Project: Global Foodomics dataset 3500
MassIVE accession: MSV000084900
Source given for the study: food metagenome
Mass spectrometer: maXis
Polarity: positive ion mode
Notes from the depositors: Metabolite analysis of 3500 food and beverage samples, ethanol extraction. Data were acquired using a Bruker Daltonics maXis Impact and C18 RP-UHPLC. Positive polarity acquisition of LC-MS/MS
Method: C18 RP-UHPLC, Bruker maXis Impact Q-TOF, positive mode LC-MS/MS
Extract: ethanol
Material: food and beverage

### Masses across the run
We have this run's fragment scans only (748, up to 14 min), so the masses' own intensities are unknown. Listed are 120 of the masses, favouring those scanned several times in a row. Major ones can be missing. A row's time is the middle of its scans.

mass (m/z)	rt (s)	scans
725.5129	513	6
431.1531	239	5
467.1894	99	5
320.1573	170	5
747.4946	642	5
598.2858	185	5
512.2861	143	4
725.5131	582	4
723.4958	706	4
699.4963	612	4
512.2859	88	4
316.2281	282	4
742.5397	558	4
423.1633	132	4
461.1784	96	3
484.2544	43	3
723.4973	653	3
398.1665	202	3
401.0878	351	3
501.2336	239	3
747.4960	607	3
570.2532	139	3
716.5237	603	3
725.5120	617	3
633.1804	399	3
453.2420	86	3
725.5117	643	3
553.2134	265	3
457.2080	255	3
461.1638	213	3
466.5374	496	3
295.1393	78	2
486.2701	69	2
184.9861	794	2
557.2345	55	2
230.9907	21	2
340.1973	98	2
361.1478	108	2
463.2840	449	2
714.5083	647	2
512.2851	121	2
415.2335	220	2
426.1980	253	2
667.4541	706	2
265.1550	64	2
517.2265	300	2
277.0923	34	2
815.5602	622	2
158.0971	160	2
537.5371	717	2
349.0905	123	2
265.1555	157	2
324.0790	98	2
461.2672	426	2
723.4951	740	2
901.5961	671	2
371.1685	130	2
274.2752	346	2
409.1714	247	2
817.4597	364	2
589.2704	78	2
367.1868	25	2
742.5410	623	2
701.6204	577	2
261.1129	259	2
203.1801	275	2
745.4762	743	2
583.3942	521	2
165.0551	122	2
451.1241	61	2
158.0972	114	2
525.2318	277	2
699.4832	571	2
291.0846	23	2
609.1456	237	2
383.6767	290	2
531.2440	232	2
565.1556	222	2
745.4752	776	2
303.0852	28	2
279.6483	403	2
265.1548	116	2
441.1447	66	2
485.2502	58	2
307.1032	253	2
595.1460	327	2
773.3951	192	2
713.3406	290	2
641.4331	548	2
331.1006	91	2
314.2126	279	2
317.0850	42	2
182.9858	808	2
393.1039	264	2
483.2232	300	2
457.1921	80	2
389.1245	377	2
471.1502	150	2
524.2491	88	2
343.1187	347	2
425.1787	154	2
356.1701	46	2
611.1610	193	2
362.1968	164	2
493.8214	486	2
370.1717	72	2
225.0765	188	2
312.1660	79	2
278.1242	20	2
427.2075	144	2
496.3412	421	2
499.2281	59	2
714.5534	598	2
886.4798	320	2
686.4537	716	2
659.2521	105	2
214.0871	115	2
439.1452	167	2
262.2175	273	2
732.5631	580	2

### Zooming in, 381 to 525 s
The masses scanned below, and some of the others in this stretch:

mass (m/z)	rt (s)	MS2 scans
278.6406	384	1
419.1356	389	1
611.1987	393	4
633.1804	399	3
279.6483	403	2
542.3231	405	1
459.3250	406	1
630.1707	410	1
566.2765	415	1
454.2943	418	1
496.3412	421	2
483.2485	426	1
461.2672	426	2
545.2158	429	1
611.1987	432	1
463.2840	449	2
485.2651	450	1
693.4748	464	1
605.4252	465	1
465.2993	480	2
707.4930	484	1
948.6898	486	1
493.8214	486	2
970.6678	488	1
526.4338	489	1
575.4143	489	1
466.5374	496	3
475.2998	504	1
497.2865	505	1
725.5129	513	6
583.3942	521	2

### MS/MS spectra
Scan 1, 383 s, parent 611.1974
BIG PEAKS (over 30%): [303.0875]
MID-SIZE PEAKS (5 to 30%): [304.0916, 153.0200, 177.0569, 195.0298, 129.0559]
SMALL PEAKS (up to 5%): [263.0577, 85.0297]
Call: Best ion formula, uncertain: C28H35O15+. This scan alone may not settle the call. Confidence 0.56.
Assigned peaks: 129.0559 = C6H9O3+; 195.0298 = C9H7O5+; 303.0875 = C16H15O6+
Possible structures for C28H34O15 [M+H]+ (probability): Hesperidin, COc1ccc(C2CC(=O)c3c(O)cc(OC4OC(COC5OC(C)C(O)C(O)C5O)C(O)C(O)C4O)cc3O2)cc1O (23%); Neohesperidin, COc1ccc(C2CC(=O)c3c(O)cc(OC4OC(CO)C(O)C(O)C4OC4OC(C)C(O)C(O)C4O)cc3O2)cc1O (6%); something else (71%)

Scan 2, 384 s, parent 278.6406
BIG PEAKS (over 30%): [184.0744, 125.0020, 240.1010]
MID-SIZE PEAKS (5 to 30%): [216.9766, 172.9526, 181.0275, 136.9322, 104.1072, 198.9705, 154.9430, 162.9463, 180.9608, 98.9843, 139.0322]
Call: Unassigned.

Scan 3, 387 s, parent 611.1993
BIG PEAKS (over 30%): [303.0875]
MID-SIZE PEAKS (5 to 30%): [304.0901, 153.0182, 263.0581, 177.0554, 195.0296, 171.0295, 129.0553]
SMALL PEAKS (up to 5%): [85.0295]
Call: [M+H]+ of C28H34O15; a weak lead is Hesperidin, COc1ccc(C2CC(=O)c3c(O)cc(OC4OC(COC5OC(C)C(O)C(O)C5O)C(O)C(O)C4O)cc3O2)cc1O or something close to it. Confidence 0.52. Class: Flavonoids.
Assigned peaks: 85.0295 = C4H5O2+; 129.0553 = C6H9O3+; 153.0182 = C7H5O4+; 171.0295 = C7H7O5+; 177.0554 = C10H9O3+; 195.0296 = C9H7O5+; 303.0875 = C16H15O6+

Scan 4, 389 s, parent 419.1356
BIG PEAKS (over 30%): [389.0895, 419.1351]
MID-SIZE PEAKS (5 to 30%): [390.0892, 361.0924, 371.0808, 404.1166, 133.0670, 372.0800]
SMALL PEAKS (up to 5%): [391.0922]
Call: Best ion formula, uncertain: C21H23O9+. May be an in-source fragment. Confidence 0.79.
Assigned peaks: 361.0924 = C18H17O8+ loss of C3H6O; 389.0895 = C19H17O9+ loss of C2H6; 419.1351 = C21H23O9+ (precursor)

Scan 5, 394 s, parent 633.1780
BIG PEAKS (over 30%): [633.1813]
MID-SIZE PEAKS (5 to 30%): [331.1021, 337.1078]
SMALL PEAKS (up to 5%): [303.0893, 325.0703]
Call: [M+Na]+ of C28H34O15; a weak lead is Hesperidin, COc1ccc(C2CC(=O)c3c(O)cc(OC4OC(COC5OC(C)C(O)C(O)C5O)C(O)C(O)C4O)cc3O2)cc1O or something close to it. Confidence 0.57.
Assigned peaks: 337.1078 = C20H17O5+; 633.1813 = C28H34NaO15+ (precursor)
Possible structures for C28H34O15 [M+Na]+ (probability): Hesperidin, COc1ccc(C2CC(=O)c3c(O)cc(OC4OC(COC5OC(C)C(O)C(O)C5O)C(O)C(O)C4O)cc3O2)cc1O (44%); something else (56%)

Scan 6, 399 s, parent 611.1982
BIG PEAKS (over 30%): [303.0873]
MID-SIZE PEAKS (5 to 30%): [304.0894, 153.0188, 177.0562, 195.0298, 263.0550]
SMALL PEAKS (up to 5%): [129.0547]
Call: [M+H]+ of C28H34O15; a weak lead is Hesperidin, COc1ccc(C2CC(=O)c3c(O)cc(OC4OC(COC5OC(C)C(O)C(O)C5O)C(O)C(O)C4O)cc3O2)cc1O or something close to it. Confidence 0.52. Class: Flavonoids.
Assigned peaks: 129.0547 = C6H9O3+; 153.0188 = C7H5O4+; 177.0562 = C10H9O3+; 195.0298 = C9H7O5+; 263.0550 = C13H11O6+; 303.0873 = C16H15O6+

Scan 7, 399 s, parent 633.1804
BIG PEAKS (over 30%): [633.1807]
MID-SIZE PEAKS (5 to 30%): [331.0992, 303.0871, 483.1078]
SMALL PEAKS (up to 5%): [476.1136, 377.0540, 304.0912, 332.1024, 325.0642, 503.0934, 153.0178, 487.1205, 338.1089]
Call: [M+Na]+ of C28H34O15; probably Neohesperidin, COc1ccc(C2CC(=O)c3c(O)cc(OC4OC(CO)C(O)C(O)C4OC4OC(C)C(O)C(O)C4O)cc3O2)cc1O or a near isomer. Confidence 0.85. Class: Flavonoids.
Assigned peaks: 303.0871 = C16H15O6+; 331.0992 = C21H15O4+; 487.1205 = C22H24NaO11+; 633.1807 = C28H34NaO15+ (precursor)
Possible structures for C28H34O15 [M+Na]+ (probability): Neohesperidin, COc1ccc(C2CC(=O)c3c(O)cc(OC4OC(CO)C(O)C(O)C4OC4OC(C)C(O)C(O)C4O)cc3O2)cc1O (5%); Hesperidin, COc1ccc(C2CC(=O)c3c(O)cc(OC4OC(COC5OC(C)C(O)C(O)C5O)C(O)C(O)C4O)cc3O2)cc1O (5%); COc1cc(C2CC(=O)c3c(O)cc(OC4OC(CO)C(O)C(O)C4OC4OC(C)C(O)C(O)C4O)cc3O2)ccc1O (5%); COc1ccc(C=CC(=O)c2c(O)cc(OC3OC(CO)C(O)C(O)C3OC3OC(C)C(O)C(O)C3O)cc2O)cc1O (5%); Clematin, COc1cc(C2CC(=O)c3c(O)cc(OC4OC(COC5OC(C)C(O)C(O)C5O)C(O)C(O)C4O)cc3O2)ccc1O (4%); something else (76%)

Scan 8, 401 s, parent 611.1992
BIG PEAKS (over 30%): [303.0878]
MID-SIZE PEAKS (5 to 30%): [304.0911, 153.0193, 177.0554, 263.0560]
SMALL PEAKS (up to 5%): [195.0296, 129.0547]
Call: [M+H]+ of C28H34O15; a weak lead is Hesperidin, COc1ccc(C2CC(=O)c3c(O)cc(OC4OC(COC5OC(C)C(O)C(O)C5O)C(O)C(O)C4O)cc3O2)cc1O or something close to it. Confidence 0.52. Class: Flavonoids.
Assigned peaks: 129.0547 = C6H9O3+; 153.0193 = C7H5O4+; 177.0554 = C10H9O3+; 195.0296 = C9H7O5+; 263.0560 = C13H11O6+; 303.0878 = C16H15O6+

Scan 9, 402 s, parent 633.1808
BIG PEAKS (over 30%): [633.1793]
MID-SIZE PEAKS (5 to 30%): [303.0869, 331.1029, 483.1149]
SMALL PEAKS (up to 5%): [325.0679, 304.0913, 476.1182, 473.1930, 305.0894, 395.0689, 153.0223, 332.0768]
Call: [M+Na]+ of C28H34O15; probably Neohesperidin, COc1ccc(C2CC(=O)c3c(O)cc(OC4OC(CO)C(O)C(O)C4OC4OC(C)C(O)C(O)C4O)cc3O2)cc1O or a near isomer. Confidence 0.84. Class: Flavonoids.
Assigned peaks: 303.0869 = C16H15O6+; 325.0679 = C16H14NaO6+; 332.0768 = C13H16O10+•; 476.1182 = C19H24O14+•; 633.1793 = C28H34NaO15+ (precursor)
Possible structures for C28H34O15 [M+Na]+ (probability): Neohesperidin, COc1ccc(C2CC(=O)c3c(O)cc(OC4OC(CO)C(O)C(O)C4OC4OC(C)C(O)C(O)C4O)cc3O2)cc1O (5%); Hesperidin, COc1ccc(C2CC(=O)c3c(O)cc(OC4OC(COC5OC(C)C(O)C(O)C5O)C(O)C(O)C4O)cc3O2)cc1O (5%); COc1cc(C2CC(=O)c3c(O)cc(OC4OC(CO)C(O)C(O)C4OC4OC(C)C(O)C(O)C4O)cc3O2)ccc1O (5%); COc1ccc(C=CC(=O)c2c(O)cc(OC3OC(CO)C(O)C(O)C3OC3OC(C)C(O)C(O)C3O)cc2O)cc1O (5%); Clematin, COc1cc(C2CC(=O)c3c(O)cc(OC4OC(COC5OC(C)C(O)C(O)C5O)C(O)C(O)C4O)cc3O2)ccc1O (4%); something else (76%)

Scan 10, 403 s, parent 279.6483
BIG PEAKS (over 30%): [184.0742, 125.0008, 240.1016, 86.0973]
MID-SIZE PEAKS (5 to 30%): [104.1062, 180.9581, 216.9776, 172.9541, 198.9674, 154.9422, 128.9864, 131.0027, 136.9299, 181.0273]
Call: Reads as inorganic or metal-containing ion. This scan alone may not settle the call. Confidence 0.53.

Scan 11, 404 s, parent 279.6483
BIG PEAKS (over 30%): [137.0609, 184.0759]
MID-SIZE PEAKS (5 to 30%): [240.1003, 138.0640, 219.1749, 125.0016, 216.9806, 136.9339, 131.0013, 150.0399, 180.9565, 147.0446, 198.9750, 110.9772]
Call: Reads as inorganic or metal-containing ion. This scan alone may not settle the call. Confidence 0.62.

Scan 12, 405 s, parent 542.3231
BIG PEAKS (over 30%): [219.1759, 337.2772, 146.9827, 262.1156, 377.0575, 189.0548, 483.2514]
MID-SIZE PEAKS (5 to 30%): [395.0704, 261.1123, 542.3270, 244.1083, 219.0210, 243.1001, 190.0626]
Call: A weak lead: LPC 18:2, C26H50NO7P, [M+Na]+. Confidence 0.55.
Assigned peaks: 146.9827 = C2H5NaO4P+; 189.0548 = C11H9O3+; 219.1759 = C15H23O+; 244.1083 = C9H20NNaO3P+; 261.1123 = C15H17O4+; 337.2772 = C24H35N+•; 483.2514 = C23H41NaO7P+ loss of C3H9N; 542.3270 = C26H50NNaO7P+ (precursor)

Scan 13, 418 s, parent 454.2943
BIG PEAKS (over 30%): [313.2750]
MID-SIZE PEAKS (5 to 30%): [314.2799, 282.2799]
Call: Level 3: LPE 16:0 | C21H44NO7P | [M+H]+.
Assigned peaks: 282.2799 = C18H36NO+; 313.2750 = C19H37O3+

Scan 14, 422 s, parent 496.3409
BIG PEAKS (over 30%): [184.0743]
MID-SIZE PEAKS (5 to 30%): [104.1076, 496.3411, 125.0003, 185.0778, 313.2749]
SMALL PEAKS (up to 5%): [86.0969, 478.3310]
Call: Level 3: LPC 16:0 | C24H50NO7P | [M+H]+.
Assigned peaks: 86.0969 = C5H12N+; 104.1076 = C5H14NO+; 125.0003 = C2H6O4P+; 184.0743 = C5H15NO4P+; 313.2749 = C19H37O3+; 478.3310 = C24H49NO6P+ loss of H2O; 496.3411 = C24H51NO7P+ (precursor)

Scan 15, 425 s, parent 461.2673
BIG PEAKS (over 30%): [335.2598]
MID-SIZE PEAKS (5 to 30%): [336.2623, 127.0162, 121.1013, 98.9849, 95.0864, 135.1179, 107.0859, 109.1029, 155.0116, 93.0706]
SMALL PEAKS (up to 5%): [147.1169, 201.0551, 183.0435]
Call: C23H42O7P+; most likely C23H41O7P as [M+H]+. No structure assigned. Confidence 1.00. Class: Glycerophospholipids.
Assigned peaks: 93.0706 = C7H9+; 95.0864 = C7H11+; 98.9849 = H4O4P+; 107.0859 = C8H11+; 121.1013 = C9H13+; 127.0162 = C2H8O4P+; 135.1179 = C10H15+; 147.1169 = C11H15+; 155.0116 = C3H8O5P+; 201.0551 = C12H9O3+; 335.2598 = C21H35O3+
Possible structures for C23H41O7P [M+H]+ (probability): CCC=CCC=CCC=CCCCCCCCC(=O)OCC(O)COP(=O)(O)OCC (44%); CCC=CCC=CCC=CCCCCCCCC(=O)OC(CO)COP(=O)(O)OCC (in silico) (4%); something else (52%)

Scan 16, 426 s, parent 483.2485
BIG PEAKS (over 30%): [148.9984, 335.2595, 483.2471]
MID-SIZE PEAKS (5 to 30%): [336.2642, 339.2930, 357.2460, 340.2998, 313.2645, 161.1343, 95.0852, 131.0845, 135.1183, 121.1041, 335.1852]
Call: Elutes with scan 15, and the two masses fit one molecule, C23H41O7P, as [M+H]+ there and [M+Na]+ here. [M+Na]+ of C23H41O7P; a weak lead is CCC=CCC=CCC=CCCCCCCCC(=O)OCC(O)COP(=O)(O)OCC or something close to it. Confidence 0.52. Class: Glycerophospholipids.
Assigned peaks: 95.0852 = C7H11+; 135.1183 = C10H15+; 148.9984 = C2H7NaO4P+; 335.2595 = C21H35O3+; 483.2471 = C23H41NaO7P+ (precursor)
Possible structures for C23H41O7P [M+Na]+ (probability): CCC=CCC=CCC=CCCCCCCCC(=O)OCC(O)COP(=O)(O)OCC (43%); CCC=CCC=CCC=CCCCCCCCC(=O)OC(CO)COP(=O)(O)OCC (in silico) (3%); something else (54%)

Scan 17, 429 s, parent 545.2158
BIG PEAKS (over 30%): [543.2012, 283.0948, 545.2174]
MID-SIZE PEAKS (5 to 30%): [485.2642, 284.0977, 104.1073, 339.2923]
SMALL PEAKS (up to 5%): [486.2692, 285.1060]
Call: Best ion formula, uncertain: C30H34NaO8+.

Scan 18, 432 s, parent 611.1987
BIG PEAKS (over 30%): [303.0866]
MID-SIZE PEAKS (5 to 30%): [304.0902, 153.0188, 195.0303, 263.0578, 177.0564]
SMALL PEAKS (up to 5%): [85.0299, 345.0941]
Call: [M+H]+ of C28H34O15; a weak lead is Hesperidin, COc1ccc(C2CC(=O)c3c(O)cc(OC4OC(COC5OC(C)C(O)C(O)C5O)C(O)C(O)C4O)cc3O2)cc1O or something close to it. Confidence 0.52. Class: Flavonoids.
Assigned peaks: 153.0188 = C7H5O4+; 195.0303 = C9H7O5+; 303.0866 = C16H15O6+

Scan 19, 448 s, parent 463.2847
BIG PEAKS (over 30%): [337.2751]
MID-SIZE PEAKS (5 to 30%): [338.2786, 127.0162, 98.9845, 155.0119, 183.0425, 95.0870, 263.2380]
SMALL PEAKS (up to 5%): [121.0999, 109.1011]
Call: [M+H]+ of C23H43O7P; a weak lead is CCCCCC=CCC=CCCCCCCCC(=O)OCC(O)COP(=O)(O)OCC or something close to it. Confidence 0.53. Class: Glycerophospholipids.
Assigned peaks: 98.9845 = H4O4P+; 109.1011 = C8H13+; 127.0162 = C2H8O4P+; 155.0119 = C3H8O5P+; 183.0425 = C5H12O5P+; 263.2380 = C18H31O+; 337.2751 = C21H37O3+
Possible structures for C23H43O7P [M+H]+ (probability): CCCCCC=CCC=CCCCCCCCC(=O)OCC(O)COP(=O)(O)OCC (41%); CCCCCC=CCC=CCCCCCCCC(=O)OC(CO)COP(=O)(O)OCC (in silico) (5%); something else (54%)

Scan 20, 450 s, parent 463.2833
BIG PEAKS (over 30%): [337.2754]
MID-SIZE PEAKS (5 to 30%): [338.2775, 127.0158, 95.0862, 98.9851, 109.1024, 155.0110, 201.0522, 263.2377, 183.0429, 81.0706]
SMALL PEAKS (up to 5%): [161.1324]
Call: [M+H]+ of C23H43O7P; a weak lead is CCCCCC=CCC=CCCCCCCCC(=O)OCC(O)COP(=O)(O)OCC or something close to it. Confidence 0.53. Class: Glycerophospholipids.
Assigned peaks: 81.0706 = C6H9+; 95.0862 = C7H11+; 98.9851 = H4O4P+; 109.1024 = C8H13+; 127.0158 = C2H8O4P+; 155.0110 = C3H8O5P+; 161.1324 = C12H17+; 183.0429 = C5H12O5P+; 201.0522 = C5H14O6P+; 263.2377 = C18H31O+; 337.2754 = C21H37O3+
Possible structures for C23H43O7P [M+H]+ (probability): CCCCCC=CCC=CCCCCCCCC(=O)OCC(O)COP(=O)(O)OCC (41%); CCCCCC=CCC=CCCCCCCCC(=O)OC(CO)COP(=O)(O)OCC (in silico) (5%); something else (54%)

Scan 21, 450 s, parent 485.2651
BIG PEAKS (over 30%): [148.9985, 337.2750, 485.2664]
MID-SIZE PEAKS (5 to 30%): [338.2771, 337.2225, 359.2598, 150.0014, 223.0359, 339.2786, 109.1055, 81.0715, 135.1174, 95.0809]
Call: Elutes with scan 19, and the two masses fit one molecule, C23H43O7P, as [M+H]+ there and [M+Na]+ here. [M+Na]+ of C23H43O7P; a weak lead is CCCCCC=CCC=CCCCCCCCC(=O)OCC(O)COP(=O)(O)OCC or something close to it. Confidence 0.52. Class: Glycerophospholipids.
Assigned peaks: 135.1174 = C10H15+; 148.9985 = C2H7NaO4P+; 223.0359 = C5H13NaO6P+; 337.2750 = C21H37O3+; 485.2664 = C23H43NaO7P+ (precursor)
Possible structures for C23H43O7P [M+Na]+ (probability): CCCCCC=CCC=CCCCCCCCC(=O)OCC(O)COP(=O)(O)OCC (35%); CCCCCC=CCC=CCCCCCCCC(=O)OCC(O)COP(=O)(OC)OC (in silico) (7%); something else (58%)

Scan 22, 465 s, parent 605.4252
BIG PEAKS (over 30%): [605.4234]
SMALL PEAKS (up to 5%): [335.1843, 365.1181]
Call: Composition C30H62NaO10+; not identified further. This ion alone may not settle the call.

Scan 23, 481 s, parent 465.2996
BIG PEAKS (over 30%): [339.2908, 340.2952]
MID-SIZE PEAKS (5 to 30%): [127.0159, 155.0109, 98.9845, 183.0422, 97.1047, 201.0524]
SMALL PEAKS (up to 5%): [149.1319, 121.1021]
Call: C23H46O7P+; most likely C23H45O7P as [M+H]+. No structure assigned. Confidence 0.99. Class: Glycerophospholipids.
Assigned peaks: 98.9845 = H4O4P+; 121.1021 = C9H13+; 127.0159 = C2H8O4P+; 155.0109 = C3H8O5P+; 183.0422 = C5H12O5P+; 201.0524 = C5H14O6P+; 339.2908 = C21H39O3+
Possible structures for C23H45O7P [M+H]+ (probability): CCCCCCCCC=CCCCCCCCC(=O)OCC(O)COP(=O)(O)OCC (48%); CCCCCCCCC=CCCCCCCCC(=O)OCC(O)COP(=O)(OC)OC (19%); something else (33%)

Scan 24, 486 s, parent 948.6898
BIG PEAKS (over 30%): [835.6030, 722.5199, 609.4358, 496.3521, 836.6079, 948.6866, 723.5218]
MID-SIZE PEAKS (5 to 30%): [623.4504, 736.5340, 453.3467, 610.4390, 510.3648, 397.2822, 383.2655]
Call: C49H90N9O9+; most likely C49H89N9O9 as [M+H]+. No structure assigned. Confidence 0.76. Class: Carboxylic acids and derivatives.
Assigned peaks: 835.6030 = C43H79N8O8+; 836.6079 = C47H78N7O6+; 948.6866 = C49H90N9O9+ (precursor)
Possible structures for C49H89N9O9 [M+H]+ (probability): CCC(C)C1NC(=O)C(CC(C)C)NC(=O)C(CC(C)C)NC(=O)CNC(=O)C(C(C)CC)NC(=O)C(C(C)CC)NC(=O)C(C(C)C)NC(=O)C(CC(C)C)NC(=O)C(C(C)CC)NC1=O (5%); CC(C)CC1NC(=O)CNC(=O)C(CC(C)C)NC(=O)C(CC(C)C)NC(=O)C(CC(C)C)NC(=O)C(CC(C)C)NC(=O)C(CC(C)C)NC(=O)C(CC(C)C)NC(=O)C(C(C)C)NC1=O (5%); something else (90%)

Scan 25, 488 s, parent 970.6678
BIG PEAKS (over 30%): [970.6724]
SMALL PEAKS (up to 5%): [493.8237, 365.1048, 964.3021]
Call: Elutes with scan 24, and together they fit one molecule, C49H89N9O9, as [M+H]+ there and [M+Na]+ here. The ion is then C49H89N9NaO9+.

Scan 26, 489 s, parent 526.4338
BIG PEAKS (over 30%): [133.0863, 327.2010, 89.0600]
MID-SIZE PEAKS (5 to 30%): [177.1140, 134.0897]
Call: C27H60NO8+; most likely C27H56O8 as [M+NH4]+. No structure assigned. Confidence 0.97. Class: Organooxygen compounds.
Assigned peaks: 327.2010 = C14H31O8+
Possible structures for C27H56O8 [M+NH4]+ (probability): CCCCCCCCCCCCCOCCOCCOCCOCCOCCOCCOCCO (19%); CCCCCCCCCCCC(C)OCCOCCOCCOCCOCCOCCOCCO (in silico) (10%); something else (71%)

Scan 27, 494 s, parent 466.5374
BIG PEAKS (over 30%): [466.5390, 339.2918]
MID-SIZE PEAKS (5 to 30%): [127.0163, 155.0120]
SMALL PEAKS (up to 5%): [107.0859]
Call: Best ion formula, uncertain: C32H68N+. This scan alone may not settle the call.

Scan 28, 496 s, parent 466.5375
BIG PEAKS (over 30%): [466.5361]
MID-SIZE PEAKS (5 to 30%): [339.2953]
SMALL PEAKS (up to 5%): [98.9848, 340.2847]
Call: Best ion formula, uncertain: C32H68N+. This scan alone may not settle the call.

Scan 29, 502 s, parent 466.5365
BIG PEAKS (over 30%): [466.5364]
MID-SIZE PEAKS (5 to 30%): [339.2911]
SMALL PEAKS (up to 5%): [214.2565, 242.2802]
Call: Best ion formula, uncertain: C32H68N+.

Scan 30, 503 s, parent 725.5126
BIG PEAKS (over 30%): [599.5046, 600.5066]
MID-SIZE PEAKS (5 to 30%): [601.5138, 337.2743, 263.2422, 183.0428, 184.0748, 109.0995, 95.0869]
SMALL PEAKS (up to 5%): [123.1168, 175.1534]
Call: C41H74O8P+; most likely C41H73O8P as [M+H]+. No structure assigned. Confidence 0.96.
Assigned peaks: 123.1168 = C9H15+; 183.0428 = C5H12O5P+; 337.2743 = C21H37O3+; 599.5046 = C39H67O4+

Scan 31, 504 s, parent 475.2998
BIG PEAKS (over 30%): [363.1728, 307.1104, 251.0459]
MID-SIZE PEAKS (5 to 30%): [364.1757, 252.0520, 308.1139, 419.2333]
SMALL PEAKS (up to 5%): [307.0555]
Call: C28H44O4P+; most likely C28H43O4P as [M+H]+. No structure assigned. Confidence 0.90. Class: Organic phosphoric acids and derivatives.
Assigned peaks: 307.1104 = C16H20O4P+; 363.1728 = C20H28O4P+

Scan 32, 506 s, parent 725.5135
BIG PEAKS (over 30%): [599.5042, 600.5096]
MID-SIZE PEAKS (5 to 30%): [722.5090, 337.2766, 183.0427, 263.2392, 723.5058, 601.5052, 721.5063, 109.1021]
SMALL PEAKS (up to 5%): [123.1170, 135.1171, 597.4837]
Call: C41H74O8P+; most likely C41H73O8P as [M+H]+. No structure assigned. Confidence 0.96.
Assigned peaks: 109.1021 = C8H13+; 123.1170 = C9H15+; 135.1171 = C10H15+; 183.0427 = C5H12O5P+; 263.2392 = C18H31O+; 337.2766 = C21H37O3+; 599.5042 = C39H67O4+

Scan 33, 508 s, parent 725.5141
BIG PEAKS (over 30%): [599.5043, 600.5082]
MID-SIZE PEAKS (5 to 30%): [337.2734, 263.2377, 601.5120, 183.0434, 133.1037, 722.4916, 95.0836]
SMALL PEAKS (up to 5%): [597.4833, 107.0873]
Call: C41H74O8P+; most likely C41H73O8P as [M+H]+. No structure assigned. Confidence 0.96.
Assigned peaks: 263.2377 = C18H31O+; 337.2734 = C21H37O3+; 599.5043 = C39H67O4+

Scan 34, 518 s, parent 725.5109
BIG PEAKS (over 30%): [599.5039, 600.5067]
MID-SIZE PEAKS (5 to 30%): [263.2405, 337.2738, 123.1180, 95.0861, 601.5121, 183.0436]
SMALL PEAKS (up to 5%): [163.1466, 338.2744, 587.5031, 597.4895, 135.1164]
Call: C41H74O8P+; most likely C41H73O8P as [M+H]+. No structure assigned. Confidence 0.97.
Assigned peaks: 95.0861 = C7H11+; 123.1180 = C9H15+; 135.1164 = C10H15+; 337.2738 = C21H37O3+; 587.5031 = C38H67O4+; 599.5039 = C39H67O4+

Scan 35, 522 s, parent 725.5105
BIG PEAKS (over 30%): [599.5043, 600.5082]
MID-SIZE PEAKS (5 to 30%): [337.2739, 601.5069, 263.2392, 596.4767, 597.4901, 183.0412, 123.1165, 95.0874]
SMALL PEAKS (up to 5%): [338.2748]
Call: C41H74O8P+; most likely C41H73O8P as [M+H]+. No structure assigned. Confidence 0.98.
Assigned peaks: 123.1165 = C9H15+; 263.2392 = C18H31O+; 337.2739 = C21H37O3+; 599.5043 = C39H67O4+

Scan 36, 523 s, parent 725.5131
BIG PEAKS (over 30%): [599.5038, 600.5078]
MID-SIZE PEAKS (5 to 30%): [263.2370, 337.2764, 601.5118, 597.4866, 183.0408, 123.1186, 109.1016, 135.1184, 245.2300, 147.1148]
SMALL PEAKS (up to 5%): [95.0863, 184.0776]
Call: C41H74O8P+; most likely C41H73O8P as [M+H]+. No structure assigned. Confidence 0.98.
Assigned peaks: 95.0863 = C7H11+; 109.1016 = C8H13+; 263.2370 = C18H31O+; 337.2764 = C21H37O3+; 599.5038 = C39H67O4+

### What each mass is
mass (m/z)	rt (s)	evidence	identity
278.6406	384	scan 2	no label
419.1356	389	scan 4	tentatively C21H23O9+
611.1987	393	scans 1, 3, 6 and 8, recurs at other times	tentatively Hesperidin or an isomer, C28H34O15 [M+H]+ (perhaps background, or a peak's tail)
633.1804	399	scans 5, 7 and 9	likely Neohesperidin or an isomer, C28H34O15 [M+Na]+
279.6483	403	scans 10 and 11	probably an inorganic or metal-containing ion
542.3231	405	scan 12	tentatively LPC 18:2, C26H50NO7P [M+Na]+
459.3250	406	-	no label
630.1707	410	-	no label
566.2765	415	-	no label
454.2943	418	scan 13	LPE 16:0, C21H44NO7P [M+H]+
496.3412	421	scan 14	LPC 16:0, C24H50NO7P [M+H]+
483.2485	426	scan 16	tentatively CCC=CCC=CCC=CCCCCCCCC(=O)OCC(O)COP(=O)(O)OCC or an isomer, C23H41O7P [M+Na]+
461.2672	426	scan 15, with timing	probably [M+H]+ of the molecule that gives 483.2485 (tentatively CCC=CCC=CCC=CCCCCCCCC(=O)OCC(O)COP(=O)(O)OCC or an isomer)
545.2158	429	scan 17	tentatively C30H34NaO8+
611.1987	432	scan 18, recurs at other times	tentatively Hesperidin or an isomer, C28H34O15 [M+H]+ (perhaps background, or a peak's tail)
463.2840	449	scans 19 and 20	tentatively CCCCCC=CCC=CCCCCCCCC(=O)OCC(O)COP(=O)(O)OCC or an isomer, C23H43O7P [M+H]+
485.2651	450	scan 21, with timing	probably [M+Na]+ of the molecule that gives 463.2840 (tentatively CCCCCC=CCC=CCCCCCCCC(=O)OCC(O)COP(=O)(O)OCC or an isomer)
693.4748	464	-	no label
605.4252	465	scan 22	probably C30H62NaO10+
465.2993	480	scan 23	probably C23H45O7P [M+H]+
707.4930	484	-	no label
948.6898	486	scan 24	probably C49H89N9O9 [M+H]+
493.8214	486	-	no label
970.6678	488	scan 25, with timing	probably [M+Na]+ of the molecule that gives 948.6898 (C49H89N9O9)
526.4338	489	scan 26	probably C27H56O8 [M+NH4]+
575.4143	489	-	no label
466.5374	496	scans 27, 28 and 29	tentatively C32H68N+
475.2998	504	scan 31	probably C28H43O4P [M+H]+
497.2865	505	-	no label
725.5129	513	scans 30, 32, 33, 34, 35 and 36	probably C41H73O8P [M+H]+
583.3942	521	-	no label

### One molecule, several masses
- At 426 s, 2 masses probably come from one molecule, tentatively CCC=CCC=CCC=CCCCCCCCC(=O)OCC(O)COP(=O)(O)OCC or an isomer (C23H41O7P): 483.2485 [M+Na]+ and 461.2672 [M+H]+.
- At 449 s, 2 masses probably come from one molecule, tentatively CCCCCC=CCC=CCCCCCCCC(=O)OCC(O)COP(=O)(O)OCC or an isomer (C23H43O7P): 463.2840 [M+H]+ and 485.2651 [M+Na]+.
- At 486 s, 2 masses probably come from one molecule, C49H89N9O9: 948.6898 [M+H]+ and 970.6678 [M+Na]+.